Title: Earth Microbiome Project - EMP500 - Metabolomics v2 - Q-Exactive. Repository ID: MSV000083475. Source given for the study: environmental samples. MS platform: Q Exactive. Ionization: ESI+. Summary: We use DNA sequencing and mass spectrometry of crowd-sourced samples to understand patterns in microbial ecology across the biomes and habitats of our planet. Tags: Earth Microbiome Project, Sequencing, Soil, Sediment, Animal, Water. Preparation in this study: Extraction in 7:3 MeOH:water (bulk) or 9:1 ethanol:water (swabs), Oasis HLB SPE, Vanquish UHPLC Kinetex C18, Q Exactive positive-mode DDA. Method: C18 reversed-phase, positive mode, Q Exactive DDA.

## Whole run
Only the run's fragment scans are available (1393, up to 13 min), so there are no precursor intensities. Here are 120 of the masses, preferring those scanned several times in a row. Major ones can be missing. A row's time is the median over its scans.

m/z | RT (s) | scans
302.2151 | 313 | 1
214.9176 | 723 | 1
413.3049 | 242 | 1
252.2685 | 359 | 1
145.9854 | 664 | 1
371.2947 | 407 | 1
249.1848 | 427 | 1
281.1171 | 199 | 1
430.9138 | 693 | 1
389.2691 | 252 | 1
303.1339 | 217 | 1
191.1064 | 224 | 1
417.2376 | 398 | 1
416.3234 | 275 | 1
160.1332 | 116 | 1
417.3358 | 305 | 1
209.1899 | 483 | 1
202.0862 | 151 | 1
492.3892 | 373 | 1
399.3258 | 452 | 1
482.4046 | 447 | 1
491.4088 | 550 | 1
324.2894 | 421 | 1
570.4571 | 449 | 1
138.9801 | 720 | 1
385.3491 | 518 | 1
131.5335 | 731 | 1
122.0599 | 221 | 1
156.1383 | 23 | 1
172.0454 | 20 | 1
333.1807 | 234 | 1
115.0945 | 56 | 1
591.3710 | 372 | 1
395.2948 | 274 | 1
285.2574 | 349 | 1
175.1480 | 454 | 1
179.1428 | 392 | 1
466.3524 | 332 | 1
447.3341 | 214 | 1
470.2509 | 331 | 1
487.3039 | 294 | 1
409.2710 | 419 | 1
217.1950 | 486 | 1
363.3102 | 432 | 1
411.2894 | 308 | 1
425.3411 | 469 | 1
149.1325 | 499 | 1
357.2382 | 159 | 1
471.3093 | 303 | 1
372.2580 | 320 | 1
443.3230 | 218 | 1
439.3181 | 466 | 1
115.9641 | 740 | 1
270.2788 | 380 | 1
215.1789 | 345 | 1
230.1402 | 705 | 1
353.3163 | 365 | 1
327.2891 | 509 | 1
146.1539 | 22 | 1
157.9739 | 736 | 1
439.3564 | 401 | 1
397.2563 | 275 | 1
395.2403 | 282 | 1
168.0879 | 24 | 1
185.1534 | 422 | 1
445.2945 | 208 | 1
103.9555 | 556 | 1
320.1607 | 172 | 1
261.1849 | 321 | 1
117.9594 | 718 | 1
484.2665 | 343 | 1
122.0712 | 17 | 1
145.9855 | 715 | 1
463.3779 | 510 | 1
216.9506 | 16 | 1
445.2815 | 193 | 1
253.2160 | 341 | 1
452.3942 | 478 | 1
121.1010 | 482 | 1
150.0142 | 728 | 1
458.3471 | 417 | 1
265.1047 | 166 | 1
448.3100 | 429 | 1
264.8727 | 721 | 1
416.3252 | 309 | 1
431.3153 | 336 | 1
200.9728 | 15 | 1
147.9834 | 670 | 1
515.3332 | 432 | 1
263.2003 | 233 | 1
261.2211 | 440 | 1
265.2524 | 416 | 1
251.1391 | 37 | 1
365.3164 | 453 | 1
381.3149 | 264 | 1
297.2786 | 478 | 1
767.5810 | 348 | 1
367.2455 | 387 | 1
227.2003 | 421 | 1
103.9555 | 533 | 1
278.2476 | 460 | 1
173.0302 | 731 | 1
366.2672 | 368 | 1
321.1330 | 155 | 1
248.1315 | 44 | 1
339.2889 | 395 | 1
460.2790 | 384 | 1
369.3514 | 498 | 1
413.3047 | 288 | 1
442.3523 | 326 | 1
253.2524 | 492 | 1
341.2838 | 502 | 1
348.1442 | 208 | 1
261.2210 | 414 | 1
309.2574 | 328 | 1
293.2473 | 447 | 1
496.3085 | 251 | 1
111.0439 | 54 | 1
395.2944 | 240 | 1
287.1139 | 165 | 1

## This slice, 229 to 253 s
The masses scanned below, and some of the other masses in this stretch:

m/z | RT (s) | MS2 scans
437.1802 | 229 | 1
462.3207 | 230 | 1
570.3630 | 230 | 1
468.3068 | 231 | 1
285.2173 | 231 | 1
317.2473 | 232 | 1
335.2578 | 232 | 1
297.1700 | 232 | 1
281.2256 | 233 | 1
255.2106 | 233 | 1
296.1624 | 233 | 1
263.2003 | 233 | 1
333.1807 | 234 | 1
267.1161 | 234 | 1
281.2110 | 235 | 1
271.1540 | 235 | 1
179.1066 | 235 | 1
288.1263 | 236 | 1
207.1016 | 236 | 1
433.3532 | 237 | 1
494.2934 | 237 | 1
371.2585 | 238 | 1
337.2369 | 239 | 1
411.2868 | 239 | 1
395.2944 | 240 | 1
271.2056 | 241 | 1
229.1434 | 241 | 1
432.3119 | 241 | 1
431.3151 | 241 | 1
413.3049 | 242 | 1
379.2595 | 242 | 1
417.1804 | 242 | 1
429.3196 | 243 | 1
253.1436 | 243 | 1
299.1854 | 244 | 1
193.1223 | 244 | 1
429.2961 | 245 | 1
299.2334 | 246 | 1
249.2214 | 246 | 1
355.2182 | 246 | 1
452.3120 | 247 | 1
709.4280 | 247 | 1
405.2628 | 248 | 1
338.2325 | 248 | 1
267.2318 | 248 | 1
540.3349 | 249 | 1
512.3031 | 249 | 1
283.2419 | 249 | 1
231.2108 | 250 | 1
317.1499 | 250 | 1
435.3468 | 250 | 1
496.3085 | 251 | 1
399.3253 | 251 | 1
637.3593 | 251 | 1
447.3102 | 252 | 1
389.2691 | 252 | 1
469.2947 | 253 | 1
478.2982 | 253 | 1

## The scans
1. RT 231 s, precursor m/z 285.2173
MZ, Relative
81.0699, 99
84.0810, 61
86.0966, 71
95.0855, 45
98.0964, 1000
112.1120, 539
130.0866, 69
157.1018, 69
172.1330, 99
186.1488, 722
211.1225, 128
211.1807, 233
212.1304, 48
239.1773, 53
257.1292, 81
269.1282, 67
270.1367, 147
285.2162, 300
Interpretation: Ion formula C15H29N2O3+; adduct and structure open. (p = 0.91). Class: Carboxylic acids and derivatives.
Peaks: m/z 81.0699 C6H9+; m/z 84.0810 C5H10N+; m/z 86.0966 C5H12N+; m/z 95.0855 C7H11+; m/z 98.0964 C6H12N+; m/z 112.1120 C7H14N+; m/z 130.0866 C6H12NO2+; m/z 157.1018 C12H13+; m/z 172.1330 C9H18NO2+; m/z 186.1488 C10H20NO2+ (C5H9NO lost); m/z 211.1807 C12H23N2O+ (C3H6O2 lost); m/z 285.2162 C15H29N2O3+ (precursor)

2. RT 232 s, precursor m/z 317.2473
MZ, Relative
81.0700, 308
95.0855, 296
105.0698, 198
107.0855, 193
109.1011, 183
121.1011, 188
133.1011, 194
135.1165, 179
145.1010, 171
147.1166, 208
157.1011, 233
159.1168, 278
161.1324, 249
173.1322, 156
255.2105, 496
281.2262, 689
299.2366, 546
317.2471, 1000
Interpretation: Ion formula C21H33O2+; adduct and structure open. (p = 1.00). Class: Steroids and steroid derivatives.
Peaks: m/z 81.0700 C6H9+; m/z 95.0855 C7H11+; m/z 105.0698 C8H9+; m/z 107.0855 C8H11+; m/z 109.1011 C8H13+; m/z 133.1011 C10H13+; m/z 145.1010 C11H13+; m/z 147.1166 C11H15+; m/z 157.1011 C12H13+; m/z 159.1168 C12H15+; m/z 161.1324 C12H17+; m/z 173.1322 C13H17+; m/z 255.2105 C19H27+ (C2H6O2 lost); m/z 281.2262 C21H29+ (2 H2O lost); m/z 299.2366 C21H31O+ (H2O lost); m/z 317.2471 C21H33O2+ (precursor)

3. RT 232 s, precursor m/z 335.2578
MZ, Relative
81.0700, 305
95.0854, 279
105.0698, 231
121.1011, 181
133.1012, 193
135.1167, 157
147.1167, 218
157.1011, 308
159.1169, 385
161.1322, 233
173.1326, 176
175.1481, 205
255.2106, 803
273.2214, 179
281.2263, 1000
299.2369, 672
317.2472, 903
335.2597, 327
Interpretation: [M+H]+ of C21H34O3; a weak lead is 11-Keto-pregnanediol, CC(O)C1CCC2C3CCC4CC(O)CCC4(C)C3C(=O)CC12C or something close to it. (p = 0.63). Class: Steroids and steroid derivatives.
Peaks: m/z 81.0700 C6H9+; m/z 95.0854 C7H11+; m/z 105.0698 C8H9+; m/z 133.1012 C10H13+; m/z 147.1167 C11H15+; m/z 157.1011 C12H13+; m/z 159.1169 C12H15+; m/z 161.1322 C12H17+; m/z 173.1326 C13H17+; m/z 175.1481 C13H19+; m/z 255.2106 C19H27+; m/z 273.2214 C19H29O+ (C2H6O2 lost); m/z 281.2263 C21H29+ (3 H2O lost); m/z 299.2369 C21H31O+ (2 H2O lost); m/z 317.2472 C21H33O2+ (H2O lost); m/z 335.2597 C21H35O3+ (precursor)

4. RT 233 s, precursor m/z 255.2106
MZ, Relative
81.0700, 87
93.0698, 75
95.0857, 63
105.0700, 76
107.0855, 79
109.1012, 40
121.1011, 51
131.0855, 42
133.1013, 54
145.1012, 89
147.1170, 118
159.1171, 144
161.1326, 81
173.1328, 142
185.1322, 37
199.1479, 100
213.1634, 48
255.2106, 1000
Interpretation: Ion formula C19H27+; adduct and structure open. (p = 1.00).
Peaks: m/z 81.0700 C6H9+; m/z 93.0698 C7H9+; m/z 95.0857 C7H11+; m/z 105.0700 C8H9+; m/z 107.0855 C8H11+; m/z 109.1012 C8H13+; m/z 131.0855 C10H11+; m/z 133.1013 C10H13+; m/z 145.1012 C11H13+; m/z 147.1170 C11H15+; m/z 159.1171 C12H15+ (C7H12 lost); m/z 161.1326 C12H17+ (C7H10 lost); m/z 173.1328 C13H17+ (C6H10 lost); m/z 185.1322 C14H17+ (C5H10 lost); m/z 199.1479 C15H19+ (C4H8 lost); m/z 213.1634 C16H21+ (C3H6 lost); m/z 255.2106 C19H27+ (precursor)

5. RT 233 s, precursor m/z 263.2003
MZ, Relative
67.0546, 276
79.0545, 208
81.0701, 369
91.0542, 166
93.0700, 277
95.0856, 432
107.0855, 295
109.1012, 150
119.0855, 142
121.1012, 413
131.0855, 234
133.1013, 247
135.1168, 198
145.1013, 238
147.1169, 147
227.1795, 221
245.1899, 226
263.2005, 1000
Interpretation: Ion formula C17H27O2+; adduct and structure open. (p = 1.00).
Peaks: m/z 67.0546 C5H7+; m/z 79.0545 C6H7+; m/z 81.0701 C6H9+; m/z 91.0542 C7H7+; m/z 93.0700 C7H9+; m/z 95.0856 C7H11+; m/z 107.0855 C8H11+; m/z 109.1012 C8H13+; m/z 119.0855 C9H11+; m/z 131.0855 C10H11+; m/z 133.1013 C10H13+; m/z 145.1013 C11H13+; m/z 147.1169 C11H15+; m/z 227.1795 C17H23+ (2 H2O lost); m/z 245.1899 C17H25O+ (H2O lost); m/z 263.2005 C17H27O2+ (precursor)

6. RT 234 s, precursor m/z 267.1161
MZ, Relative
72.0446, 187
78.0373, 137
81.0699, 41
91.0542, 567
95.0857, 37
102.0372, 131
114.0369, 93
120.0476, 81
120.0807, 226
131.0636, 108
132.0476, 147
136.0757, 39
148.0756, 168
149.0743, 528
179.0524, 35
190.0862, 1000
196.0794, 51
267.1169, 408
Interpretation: Tentatively 3-[(2-phenylacetyl)amino]-N-(2-sulfanylethyl)propanamide, O=C(CCNC(=O)Cc1ccccc1)NCCS (C13H18N2O2S, [M+H]+). (p = 0.65).
Peaks: m/z 72.0446 C3H6NO+; m/z 78.0373 C2H8NS+; m/z 81.0699 C6H9+; m/z 91.0542 C7H7+; m/z 102.0372 C4H8NS+; m/z 114.0369 C5H8NS+; m/z 120.0476 C4H10NOS+; m/z 120.0807 C8H10N+; m/z 131.0636 C5H11N2S+; m/z 132.0476 C5H10NOS+; m/z 148.0756 C9H10NO+; m/z 149.0743 C5H13N2OS+; m/z 190.0862 C11H12NO2+ (C2H7NS lost); m/z 196.0794 C10H14NOS+ (C3H5NO lost); m/z 267.1169 C13H19N2O2S+ (precursor)
Possible structures for C13H18N2O2S [M+H]+ (probability): 3-[(2-phenylacetyl)amino]-N-(2-sulfanylethyl)propanamide, O=C(CCNC(=O)Cc1ccccc1)NCCS: 0.65; not listed: 0.35

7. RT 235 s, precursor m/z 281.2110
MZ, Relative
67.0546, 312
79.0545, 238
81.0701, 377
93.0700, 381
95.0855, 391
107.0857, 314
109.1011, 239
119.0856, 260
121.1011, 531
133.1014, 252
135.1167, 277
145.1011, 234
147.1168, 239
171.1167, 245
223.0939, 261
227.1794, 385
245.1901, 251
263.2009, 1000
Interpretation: Ion formula C17H29O3+; adduct and structure open. (p = 1.00).
Peaks: m/z 67.0546 C5H7+; m/z 79.0545 C6H7+; m/z 81.0701 C6H9+; m/z 93.0700 C7H9+; m/z 95.0855 C7H11+; m/z 107.0857 C8H11+; m/z 109.1011 C8H13+; m/z 119.0856 C9H11+; m/z 133.1014 C10H13+; m/z 145.1011 C11H13+; m/z 147.1168 C11H15+; m/z 227.1794 C17H23+ (3 H2O lost); m/z 245.1901 C17H25O+ (2 H2O lost); m/z 263.2009 C17H27O2+ (H2O lost)

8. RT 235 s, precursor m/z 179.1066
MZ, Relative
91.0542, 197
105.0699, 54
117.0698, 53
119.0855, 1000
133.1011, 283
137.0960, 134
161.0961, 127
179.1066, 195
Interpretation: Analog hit: 3-hydroxy-4,6-nonadienoic acid | CCC=CC=CC(O)CC(=O)O | [M+H-H2O]+ | delta +26.0157 | +C2H2. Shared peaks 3, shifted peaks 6. That gives C11H15O2+. Probably C2H2 more (two carbons and a double bond); the site is not known. The scaffold is a hypothesis.
Peaks: m/z 91.0542 C7H7+ (C4H8O2 lost); m/z 105.0699 C8H9+ (C3H6O2 lost); m/z 117.0698 C9H9+ (C2H6O2 lost); m/z 119.0855 C9H11+ (C2H4O2 lost); m/z 133.1011 C10H13+ (CH2O2 lost); m/z 137.0960 C9H13O+ (C2H2O lost); m/z 161.0961 C11H13O+ (H2O lost); m/z 179.1066 C11H15O2+ (precursor)

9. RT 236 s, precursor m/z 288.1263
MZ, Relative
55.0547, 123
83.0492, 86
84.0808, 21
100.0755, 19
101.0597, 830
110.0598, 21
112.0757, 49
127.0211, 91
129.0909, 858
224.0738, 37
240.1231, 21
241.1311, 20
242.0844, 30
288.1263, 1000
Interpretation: C13H22NO4S+ fits the precursor's mass; [M+H]+ of C13H21NO4S. Structure not assigned.
Peaks: m/z 55.0547 C4H7+; m/z 83.0492 C5H7O+; m/z 101.0597 C5H9O2+; m/z 112.0757 C6H10NO+; m/z 127.0211 C6H7OS+; m/z 129.0909 C7H13O2+; m/z 224.0738 C11H14NO2S+; m/z 288.1263 C13H22NO4S+ (precursor)

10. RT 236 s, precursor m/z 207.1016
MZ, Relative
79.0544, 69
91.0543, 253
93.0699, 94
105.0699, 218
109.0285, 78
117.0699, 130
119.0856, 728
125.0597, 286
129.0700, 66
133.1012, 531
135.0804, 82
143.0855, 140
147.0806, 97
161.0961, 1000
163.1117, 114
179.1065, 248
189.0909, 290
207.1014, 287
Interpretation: Ion formula C12H15O3+; adduct and structure open. (p = 1.00).
Peaks: m/z 79.0544 C6H7+; m/z 91.0543 C7H7+; m/z 93.0699 C7H9+; m/z 105.0699 C8H9+; m/z 109.0285 C6H5O2+ (C6H10O lost); m/z 117.0699 C9H9+ (C3H6O3 lost); m/z 119.0856 C9H11+ (C3H4O3 lost); m/z 125.0597 C7H9O2+ (C5H6O lost); m/z 129.0700 C10H9+ (C2H6O3 lost); m/z 133.1012 C10H13+ (C2H2O3 lost); m/z 135.0804 C9H11O+ (C3H4O2 lost); m/z 143.0855 C11H11+ (CH2O2 + H2O lost); m/z 147.0806 C10H11O+ (C2H4O2 lost); m/z 161.0961 C11H13O+ (CH2O2 lost); m/z 163.1117 C11H15O+ (CO2 lost); m/z 179.1065 C11H15O2+ (CO lost); m/z 189.0909 C12H13O2+ (H2O lost); m/z 207.1014 C12H15O3+ (precursor)

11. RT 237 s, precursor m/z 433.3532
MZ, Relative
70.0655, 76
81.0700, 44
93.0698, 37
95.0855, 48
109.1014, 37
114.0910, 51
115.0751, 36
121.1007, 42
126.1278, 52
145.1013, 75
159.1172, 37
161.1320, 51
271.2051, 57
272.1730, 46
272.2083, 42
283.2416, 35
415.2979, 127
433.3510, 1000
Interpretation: Fragments with one fitting formula: 161.1320 C12H17+, 159.1172 C12H15+, 145.1013 C11H13+, 126.1278 C8H16N+, 115.0751 C6H11O2+, 114.0910 C6H12NO+, 109.1014 C8H13+, 95.0855 C7H11+, 93.0698 C7H9+, 81.0700 C6H9+, 70.0655 C4H8N+.

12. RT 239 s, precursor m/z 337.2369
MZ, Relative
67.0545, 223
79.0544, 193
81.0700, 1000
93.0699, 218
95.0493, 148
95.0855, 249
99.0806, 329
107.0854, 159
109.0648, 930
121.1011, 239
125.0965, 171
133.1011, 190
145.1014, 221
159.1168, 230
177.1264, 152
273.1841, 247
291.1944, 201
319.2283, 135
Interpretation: Ion formula C20H33O4+; adduct and structure open. (p = 1.00).
Peaks: m/z 67.0545 C5H7+; m/z 79.0544 C6H7+; m/z 81.0700 C6H9+; m/z 93.0699 C7H9+; m/z 95.0493 C6H7O+; m/z 95.0855 C7H11+; m/z 99.0806 C6H11O+; m/z 107.0854 C8H11+; m/z 109.0648 C7H9O+; m/z 125.0965 C8H13O+; m/z 133.1011 C10H13+; m/z 145.1014 C11H13+; m/z 159.1168 C12H15+; m/z 177.1264 C12H17O+; m/z 273.1841 C18H25O2+; m/z 291.1944 C18H27O3+ (C2H6O lost)

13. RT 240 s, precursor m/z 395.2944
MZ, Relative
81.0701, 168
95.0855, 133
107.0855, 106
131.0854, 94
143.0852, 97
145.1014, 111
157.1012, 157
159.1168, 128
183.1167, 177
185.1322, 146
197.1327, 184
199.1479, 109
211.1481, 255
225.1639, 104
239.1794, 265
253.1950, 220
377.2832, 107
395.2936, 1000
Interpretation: Ion formula C27H39O2+; adduct and structure open. (p = 0.99). Class: Steroids and steroid derivatives.
Peaks: m/z 81.0701 C6H9+; m/z 95.0855 C7H11+; m/z 107.0855 C8H11+; m/z 131.0854 C10H11+; m/z 143.0852 C11H11+; m/z 145.1014 C11H13+; m/z 157.1012 C12H13+; m/z 159.1168 C12H15+; m/z 183.1167 C14H15+; m/z 185.1322 C14H17+; m/z 197.1327 C15H17+; m/z 199.1479 C15H19+; m/z 211.1481 C16H19+; m/z 225.1639 C17H21+; m/z 239.1794 C18H23+; m/z 253.1950 C19H25+; m/z 377.2832 C27H37O+ (H2O lost); m/z 395.2936 C27H39O2+ (precursor)

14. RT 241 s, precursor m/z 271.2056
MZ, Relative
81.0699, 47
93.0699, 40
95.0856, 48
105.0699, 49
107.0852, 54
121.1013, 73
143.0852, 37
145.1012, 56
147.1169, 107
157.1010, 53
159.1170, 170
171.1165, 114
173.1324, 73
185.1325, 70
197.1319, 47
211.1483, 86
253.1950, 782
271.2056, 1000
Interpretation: Ion formula C19H27O+; adduct and structure open. (p = 1.00). Class: Steroids and steroid derivatives.
Peaks: m/z 81.0699 C6H9+; m/z 93.0699 C7H9+; m/z 95.0856 C7H11+; m/z 105.0699 C8H9+; m/z 107.0852 C8H11+; m/z 143.0852 C11H11+; m/z 145.1012 C11H13+; m/z 147.1169 C11H15+; m/z 157.1010 C12H13+; m/z 159.1170 C12H15+; m/z 171.1165 C13H15+; m/z 173.1324 C13H17+ (C6H10O lost); m/z 185.1325 C14H17+ (C5H10O lost); m/z 197.1319 C15H17+ (C4H10O lost); m/z 211.1483 C16H19+ (C3H8O lost); m/z 253.1950 C19H25+ (H2O lost); m/z 271.2056 C19H27O+ (precursor)

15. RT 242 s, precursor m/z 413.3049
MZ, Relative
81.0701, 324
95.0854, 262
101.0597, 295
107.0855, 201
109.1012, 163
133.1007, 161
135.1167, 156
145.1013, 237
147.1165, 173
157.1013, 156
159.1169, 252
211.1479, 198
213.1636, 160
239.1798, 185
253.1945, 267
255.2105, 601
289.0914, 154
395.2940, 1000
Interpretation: Ion formula C27H41O3+; adduct and structure open. (p = 0.99).
Peaks: m/z 81.0701 C6H9+; m/z 95.0854 C7H11+; m/z 101.0597 C5H9O2+; m/z 107.0855 C8H11+; m/z 109.1012 C8H13+; m/z 133.1007 C10H13+; m/z 145.1013 C11H13+; m/z 147.1165 C11H15+; m/z 157.1013 C12H13+; m/z 159.1169 C12H15+; m/z 211.1479 C16H19+; m/z 213.1636 C16H21+; m/z 239.1798 C18H23+; m/z 253.1945 C19H25+; m/z 255.2105 C19H27+; m/z 395.2940 C27H39O2+ (H2O lost)

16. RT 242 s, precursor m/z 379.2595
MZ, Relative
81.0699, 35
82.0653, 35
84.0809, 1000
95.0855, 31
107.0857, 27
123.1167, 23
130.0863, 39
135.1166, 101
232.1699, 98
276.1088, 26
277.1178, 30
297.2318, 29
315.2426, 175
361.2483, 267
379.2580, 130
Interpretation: Best formula C21H34N2O4 as [M+H]+; not identified further.
Peaks: m/z 84.0809 C5H10N+; m/z 232.1699 C15H22NO+; m/z 315.2426 C20H31N2O+ (CH2O2 + H2O lost); m/z 361.2483 C21H33N2O3+ (H2O lost); m/z 379.2580 C21H35N2O4+ (precursor)

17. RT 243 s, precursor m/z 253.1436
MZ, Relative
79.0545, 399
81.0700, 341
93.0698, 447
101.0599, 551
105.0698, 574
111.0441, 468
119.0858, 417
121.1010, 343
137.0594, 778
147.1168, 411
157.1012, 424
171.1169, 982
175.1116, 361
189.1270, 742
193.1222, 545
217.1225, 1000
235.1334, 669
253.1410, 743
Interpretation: Ion formula C14H21O4+; adduct and structure open. (p = 1.00).
Peaks: m/z 79.0545 C6H7+; m/z 81.0700 C6H9+; m/z 93.0698 C7H9+; m/z 101.0599 C5H9O2+; m/z 105.0698 C8H9+; m/z 111.0441 C6H7O2+; m/z 119.0858 C9H11+; m/z 137.0594 C8H9O2+; m/z 147.1168 C11H15+; m/z 157.1012 C12H13+; m/z 171.1169 C13H15+; m/z 175.1116 C12H15O+ (C2H6O3 lost); m/z 189.1270 C13H17O+ (CH2O2 + H2O lost); m/z 193.1222 C12H17O2+ (C2H4O2 lost); m/z 217.1225 C14H17O2+ (2 H2O lost); m/z 235.1334 C14H19O3+ (H2O lost); m/z 253.1410 C14H21O4+ (precursor)

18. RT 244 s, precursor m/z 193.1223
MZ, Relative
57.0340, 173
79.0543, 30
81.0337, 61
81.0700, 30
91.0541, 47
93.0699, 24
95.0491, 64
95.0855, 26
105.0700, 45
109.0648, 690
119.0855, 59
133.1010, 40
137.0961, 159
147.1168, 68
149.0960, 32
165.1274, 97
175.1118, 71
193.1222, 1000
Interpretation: Ion formula C12H17O2+; adduct and structure open. (p = 1.00).
Peaks: m/z 57.0340 C3H5O+; m/z 79.0543 C6H7+; m/z 81.0337 C5H5O+; m/z 81.0700 C6H9+; m/z 91.0541 C7H7+; m/z 95.0491 C6H7O+ (C6H10O lost); m/z 105.0700 C8H9+ (C4H8O2 lost); m/z 109.0648 C7H9O+ (C5H8O lost); m/z 119.0855 C9H11+ (C3H6O2 lost); m/z 133.1010 C10H13+ (C2H4O2 lost); m/z 137.0961 C9H13O+ (C3H4O lost); m/z 147.1168 C11H15+ (CH2O2 lost); m/z 149.0960 C10H13O+ (C2H4O lost); m/z 165.1274 C11H17O+ (CO lost); m/z 175.1118 C12H15O+ (H2O lost); m/z 193.1222 C12H17O2+ (precursor)

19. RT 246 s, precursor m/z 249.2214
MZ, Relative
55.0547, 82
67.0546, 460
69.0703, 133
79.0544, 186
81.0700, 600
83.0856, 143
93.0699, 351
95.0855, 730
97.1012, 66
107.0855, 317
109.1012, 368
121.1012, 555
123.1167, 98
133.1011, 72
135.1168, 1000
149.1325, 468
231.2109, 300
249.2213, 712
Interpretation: Ion formula C17H29O+; adduct and structure open. (p = 1.00).
Peaks: m/z 55.0547 C4H7+; m/z 67.0546 C5H7+; m/z 69.0703 C5H9+; m/z 79.0544 C6H7+; m/z 81.0700 C6H9+; m/z 83.0856 C6H11+; m/z 93.0699 C7H9+; m/z 95.0855 C7H11+; m/z 97.1012 C7H13+; m/z 107.0855 C8H11+; m/z 109.1012 C8H13+; m/z 123.1167 C9H15+; m/z 133.1011 C10H13+; m/z 149.1325 C11H17+; m/z 231.2109 C17H27+ (H2O lost); m/z 249.2213 C17H29O+ (precursor)

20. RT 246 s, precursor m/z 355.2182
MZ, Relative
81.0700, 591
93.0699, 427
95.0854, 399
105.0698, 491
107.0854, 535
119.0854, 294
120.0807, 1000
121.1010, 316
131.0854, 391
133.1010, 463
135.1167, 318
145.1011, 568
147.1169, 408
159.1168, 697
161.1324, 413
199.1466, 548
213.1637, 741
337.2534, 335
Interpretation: Fragments with one fitting formula: 161.1324 C12H17+, 159.1168 C12H15+, 147.1169 C11H15+, 145.1011 C11H13+, 133.1010 C10H13+, 131.0854 C10H11+, 120.0807 C8H10N+, 119.0854 C9H11+, 107.0854 C8H11+, 105.0698 C8H9+, 95.0854 C7H11+, 93.0699 C7H9+, 81.0700 C6H9+. Tentative formulas, best first: C22H28FN2O+ 0.16.

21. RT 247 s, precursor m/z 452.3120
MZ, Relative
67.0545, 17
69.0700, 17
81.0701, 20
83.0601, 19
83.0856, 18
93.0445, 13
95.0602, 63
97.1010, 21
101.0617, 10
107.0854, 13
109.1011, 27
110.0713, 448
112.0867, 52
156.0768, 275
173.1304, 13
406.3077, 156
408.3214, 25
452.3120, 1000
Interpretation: Likely formula C24H41N3O5 ([M+H]+, ion C24H42N3O5+). (p = 0.91). Class: Carboxylic acids and derivatives.
Peaks: m/z 81.0701 C6H9+; m/z 83.0601 C4H7N2+; m/z 83.0856 C6H11+; m/z 95.0602 C5H7N2+; m/z 97.1010 C7H13+; m/z 109.1011 C8H13+; m/z 110.0713 C5H8N3+; m/z 112.0867 C5H10N3+; m/z 156.0768 C6H10N3O2+; m/z 408.3214 C23H42N3O3+ (CO2 lost); m/z 452.3120 C24H42N3O5+ (precursor)
Possible structures for C24H41N3O5 [M+H]+ (probability): O=C(O)CCCCCCCCCCCCCCCCC(=O)NC(Cc1cnc[nH]1)C(=O)O (in silico): 0.09; O=C(CCCCCCCC1OC1CCCCCCCCO)NC(Cc1cnc[nH]1)C(=O)O (in silico): 0.05; not listed: 0.86

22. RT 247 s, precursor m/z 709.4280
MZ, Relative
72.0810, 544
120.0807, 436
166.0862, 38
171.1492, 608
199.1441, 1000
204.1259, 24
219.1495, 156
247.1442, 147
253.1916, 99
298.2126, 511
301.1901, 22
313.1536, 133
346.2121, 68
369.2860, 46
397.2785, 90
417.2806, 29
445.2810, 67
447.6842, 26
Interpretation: Likely formula C38H56N6O7 ([M+H]+, ion C38H57N6O7+). (p = 1.00). Class: Carboxylic acids and derivatives.
Peaks: m/z 72.0810 C4H10N+; m/z 120.0807 C8H10N+; m/z 171.1492 C9H19N2O+; m/z 199.1441 C10H19N2O2+; m/z 219.1495 C13H19N2O+; m/z 247.1442 C14H19N2O2+; m/z 253.1916 C14H25N2O2+; m/z 298.2126 C15H28N3O3+; m/z 346.2121 C19H28N3O3+; m/z 369.2860 C19H37N4O3+; m/z 445.2810 C24H37N4O4+
Possible structures for C38H56N6O7 [M+H]+ (probability): CC(C)C(N)C(=O)NC(C(=O)NC(C(=O)NC(C(=O)NC(Cc1ccccc1)C(=O)NC(Cc1ccccc1)C(=O)O)C(C)C)C(C)C)C(C)C (in silico): 0.22; not listed: 0.78

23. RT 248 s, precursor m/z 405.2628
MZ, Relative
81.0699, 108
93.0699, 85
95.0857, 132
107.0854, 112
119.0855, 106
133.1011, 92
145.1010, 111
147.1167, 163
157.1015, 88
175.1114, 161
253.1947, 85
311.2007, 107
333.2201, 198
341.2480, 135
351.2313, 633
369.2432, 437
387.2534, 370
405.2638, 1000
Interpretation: Likely formula C24H36O5 ([M+H]+, ion C24H37O5+). (p = 0.84). Class: Steroids and steroid derivatives.
Peaks: m/z 81.0699 C6H9+; m/z 93.0699 C7H9+; m/z 95.0857 C7H11+; m/z 107.0854 C8H11+; m/z 119.0855 C9H11+; m/z 133.1011 C10H13+; m/z 145.1010 C11H13+; m/z 147.1167 C11H15+; m/z 157.1015 C12H13+; m/z 175.1114 C12H15O+; m/z 253.1947 C19H25+; m/z 311.2007 C21H27O2+; m/z 333.2201 C24H29O+; m/z 341.2480 C23H33O2+ (CH2O2 + H2O lost); m/z 351.2313 C24H31O2+ (3 H2O lost); m/z 369.2432 C24H33O3+ (2 H2O lost); m/z 387.2534 C24H35O4+ (H2O lost); m/z 405.2638 C24H37O5+ (precursor)

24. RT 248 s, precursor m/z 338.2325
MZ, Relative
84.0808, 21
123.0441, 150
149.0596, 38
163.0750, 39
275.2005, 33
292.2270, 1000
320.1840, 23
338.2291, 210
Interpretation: Likely formula C19H31NO4 ([M+H]+, ion C19H32NO4+). (p = 0.95).
Peaks: m/z 123.0441 C7H7O2+; m/z 292.2270 C18H30NO2+ (CH2O2 lost); m/z 338.2291 C19H32NO4+ (precursor)
Possible structures for C19H31NO4 [M+H]+ (probability): 2-(decylamino)-3-(3,4-dihydroxyphenyl)propanoic acid, CCCCCCCCCCNC(Cc1ccc(O)c(O)c1)C(=O)O: 0.11; not listed: 0.89

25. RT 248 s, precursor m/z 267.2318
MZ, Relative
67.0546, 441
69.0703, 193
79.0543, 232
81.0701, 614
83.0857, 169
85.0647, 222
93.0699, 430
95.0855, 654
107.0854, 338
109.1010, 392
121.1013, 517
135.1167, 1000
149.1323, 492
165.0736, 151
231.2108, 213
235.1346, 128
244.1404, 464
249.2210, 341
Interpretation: Ion formula C17H31O2+; adduct and structure open. (p = 1.00).
Peaks: m/z 67.0546 C5H7+; m/z 69.0703 C5H9+; m/z 79.0543 C6H7+; m/z 81.0701 C6H9+; m/z 83.0857 C6H11+; m/z 85.0647 C5H9O+; m/z 93.0699 C7H9+; m/z 95.0855 C7H11+; m/z 107.0854 C8H11+; m/z 109.1010 C8H13+; m/z 149.1323 C11H17+; m/z 231.2108 C17H27+ (2 H2O lost); m/z 249.2210 C17H29O+ (H2O lost)

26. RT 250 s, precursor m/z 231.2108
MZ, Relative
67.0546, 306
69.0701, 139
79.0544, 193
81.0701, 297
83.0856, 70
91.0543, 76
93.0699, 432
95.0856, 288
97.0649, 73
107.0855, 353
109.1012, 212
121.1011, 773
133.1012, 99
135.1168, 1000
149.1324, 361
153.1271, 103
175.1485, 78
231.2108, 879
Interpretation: Ion formula C17H27+; adduct and structure open. (p = 1.00).
Peaks: m/z 67.0546 C5H7+; m/z 69.0701 C5H9+; m/z 79.0544 C6H7+; m/z 81.0701 C6H9+; m/z 83.0856 C6H11+; m/z 91.0543 C7H7+; m/z 93.0699 C7H9+; m/z 95.0856 C7H11+; m/z 107.0855 C8H11+; m/z 109.1012 C8H13+; m/z 133.1012 C10H13+ (C7H14 lost); m/z 149.1324 C11H17+ (C6H10 lost); m/z 175.1485 C13H19+ (C4H8 lost); m/z 231.2108 C17H27+ (precursor)

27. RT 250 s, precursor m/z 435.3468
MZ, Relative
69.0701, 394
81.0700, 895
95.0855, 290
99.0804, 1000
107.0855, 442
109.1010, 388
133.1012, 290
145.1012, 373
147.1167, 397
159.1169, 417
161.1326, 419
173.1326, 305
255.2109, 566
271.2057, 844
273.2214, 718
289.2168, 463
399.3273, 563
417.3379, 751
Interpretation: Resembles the [M+H]+ spectrum of 24-oxocholesterol (LMST01010133) (CC(C)C(=O)CCC(C)C1CCC2C3CC=C4CC(O)CCC4(C)C3CCC12C, m/z 401.3414); the precursor differs by +H2O2. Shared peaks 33, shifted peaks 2. Likely C27H46O4, observed as [M+H]+. Treat the relationship as a lead only.
Peaks: m/z 69.0701 C5H9+; m/z 81.0700 C6H9+; m/z 95.0855 C7H11+; m/z 107.0855 C8H11+; m/z 109.1010 C8H13+; m/z 133.1012 C10H13+; m/z 145.1012 C11H13+; m/z 147.1167 C11H15+; m/z 159.1169 C12H15+; m/z 161.1326 C12H17+; m/z 173.1326 C13H17+; m/z 273.2214 C19H29O+; m/z 289.2168 C19H29O2+

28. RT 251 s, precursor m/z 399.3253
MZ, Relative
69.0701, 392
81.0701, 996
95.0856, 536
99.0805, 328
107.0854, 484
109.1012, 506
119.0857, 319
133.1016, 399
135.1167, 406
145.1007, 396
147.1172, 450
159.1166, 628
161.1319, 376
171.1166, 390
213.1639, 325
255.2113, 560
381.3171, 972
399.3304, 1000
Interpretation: Appears at about the same time as scan 27, and the two masses fit one molecule, C27H46O4, as [M+H]+ there and [M+H-2H2O]+ here. The ion is then C27H43O2+.
Peaks: m/z 69.0701 C5H9+; m/z 81.0701 C6H9+; m/z 95.0856 C7H11+; m/z 99.0805 C6H11O+; m/z 107.0854 C8H11+; m/z 109.1012 C8H13+; m/z 119.0857 C9H11+; m/z 133.1016 C10H13+; m/z 145.1007 C11H13+; m/z 147.1172 C11H15+; m/z 159.1166 C12H15+; m/z 161.1319 C12H17+; m/z 171.1166 C13H15+; m/z 213.1639 C16H21+; m/z 255.2113 C19H27+

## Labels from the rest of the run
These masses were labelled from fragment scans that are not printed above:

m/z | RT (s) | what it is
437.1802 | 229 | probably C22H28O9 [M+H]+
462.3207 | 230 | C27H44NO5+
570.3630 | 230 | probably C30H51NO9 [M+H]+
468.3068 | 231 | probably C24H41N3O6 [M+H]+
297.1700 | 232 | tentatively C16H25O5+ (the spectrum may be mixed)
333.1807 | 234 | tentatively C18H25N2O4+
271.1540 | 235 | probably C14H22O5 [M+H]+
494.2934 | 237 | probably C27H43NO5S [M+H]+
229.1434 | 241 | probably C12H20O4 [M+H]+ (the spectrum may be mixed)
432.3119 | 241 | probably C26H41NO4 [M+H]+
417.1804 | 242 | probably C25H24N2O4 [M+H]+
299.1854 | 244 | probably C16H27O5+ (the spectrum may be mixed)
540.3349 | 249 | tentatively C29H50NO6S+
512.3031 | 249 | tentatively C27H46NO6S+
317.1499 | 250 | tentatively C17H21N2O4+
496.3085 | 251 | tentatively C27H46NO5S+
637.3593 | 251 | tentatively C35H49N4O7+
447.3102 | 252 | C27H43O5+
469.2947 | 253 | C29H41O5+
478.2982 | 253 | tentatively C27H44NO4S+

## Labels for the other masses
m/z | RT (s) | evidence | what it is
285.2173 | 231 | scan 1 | C15H29N2O3+
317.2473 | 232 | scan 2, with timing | probably [M+H-H2O]+ of the molecule that gives 335.2578 (tentatively 11-Keto-pregnanediol or an isomer)
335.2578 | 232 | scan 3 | tentatively 11-Keto-pregnanediol or an isomer, C21H34O3 [M+H]+
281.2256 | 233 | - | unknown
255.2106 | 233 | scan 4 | C19H27+
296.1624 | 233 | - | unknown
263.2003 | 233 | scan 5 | C17H27O2+
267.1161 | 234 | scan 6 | tentatively 3-[(2-phenylacetyl)amino]-N-(2-sulfanylethyl)propanamide, C13H18N2O2S [M+H]+
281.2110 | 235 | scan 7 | C17H29O3+
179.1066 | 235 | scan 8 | C11H15O2+
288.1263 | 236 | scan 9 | probably C13H21NO4S [M+H]+
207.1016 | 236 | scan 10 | C12H15O3+
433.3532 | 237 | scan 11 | unknown
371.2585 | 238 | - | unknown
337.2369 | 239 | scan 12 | C20H33O4+
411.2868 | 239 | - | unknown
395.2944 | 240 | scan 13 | C27H39O2+
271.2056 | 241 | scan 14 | C19H27O+
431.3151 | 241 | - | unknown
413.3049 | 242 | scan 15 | C27H41O3+
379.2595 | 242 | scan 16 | probably C21H34N2O4 [M+H]+
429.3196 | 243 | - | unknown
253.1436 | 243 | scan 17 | C14H21O4+
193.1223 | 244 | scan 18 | C12H17O2+
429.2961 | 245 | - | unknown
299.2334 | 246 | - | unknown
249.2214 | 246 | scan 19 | C17H29O+
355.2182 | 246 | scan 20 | unknown
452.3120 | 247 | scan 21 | probably C24H41N3O5 [M+H]+
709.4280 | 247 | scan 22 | probably C38H56N6O7 [M+H]+
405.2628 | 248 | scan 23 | probably C24H36O5 [M+H]+
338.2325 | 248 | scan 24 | probably C19H31NO4 [M+H]+
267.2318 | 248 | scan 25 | C17H31O2+
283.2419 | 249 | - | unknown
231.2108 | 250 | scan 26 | C17H27+
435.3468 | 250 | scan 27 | probably C27H46O4 [M+H]+
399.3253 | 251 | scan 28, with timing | probably [M+H-2H2O]+ of the molecule that gives 435.3468 (C27H46O4)
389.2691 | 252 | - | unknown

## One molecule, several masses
- At 232 s, 2 masses probably come from one molecule, tentatively 11-Keto-pregnanediol or an isomer (C21H34O3): 335.2578 [M+H]+ and 317.2473 [M+H-H2O]+.
- At 250 s, 2 masses probably come from one molecule, C27H46O4: 435.3468 [M+H]+ and 399.3253 [M+H-2H2O]+.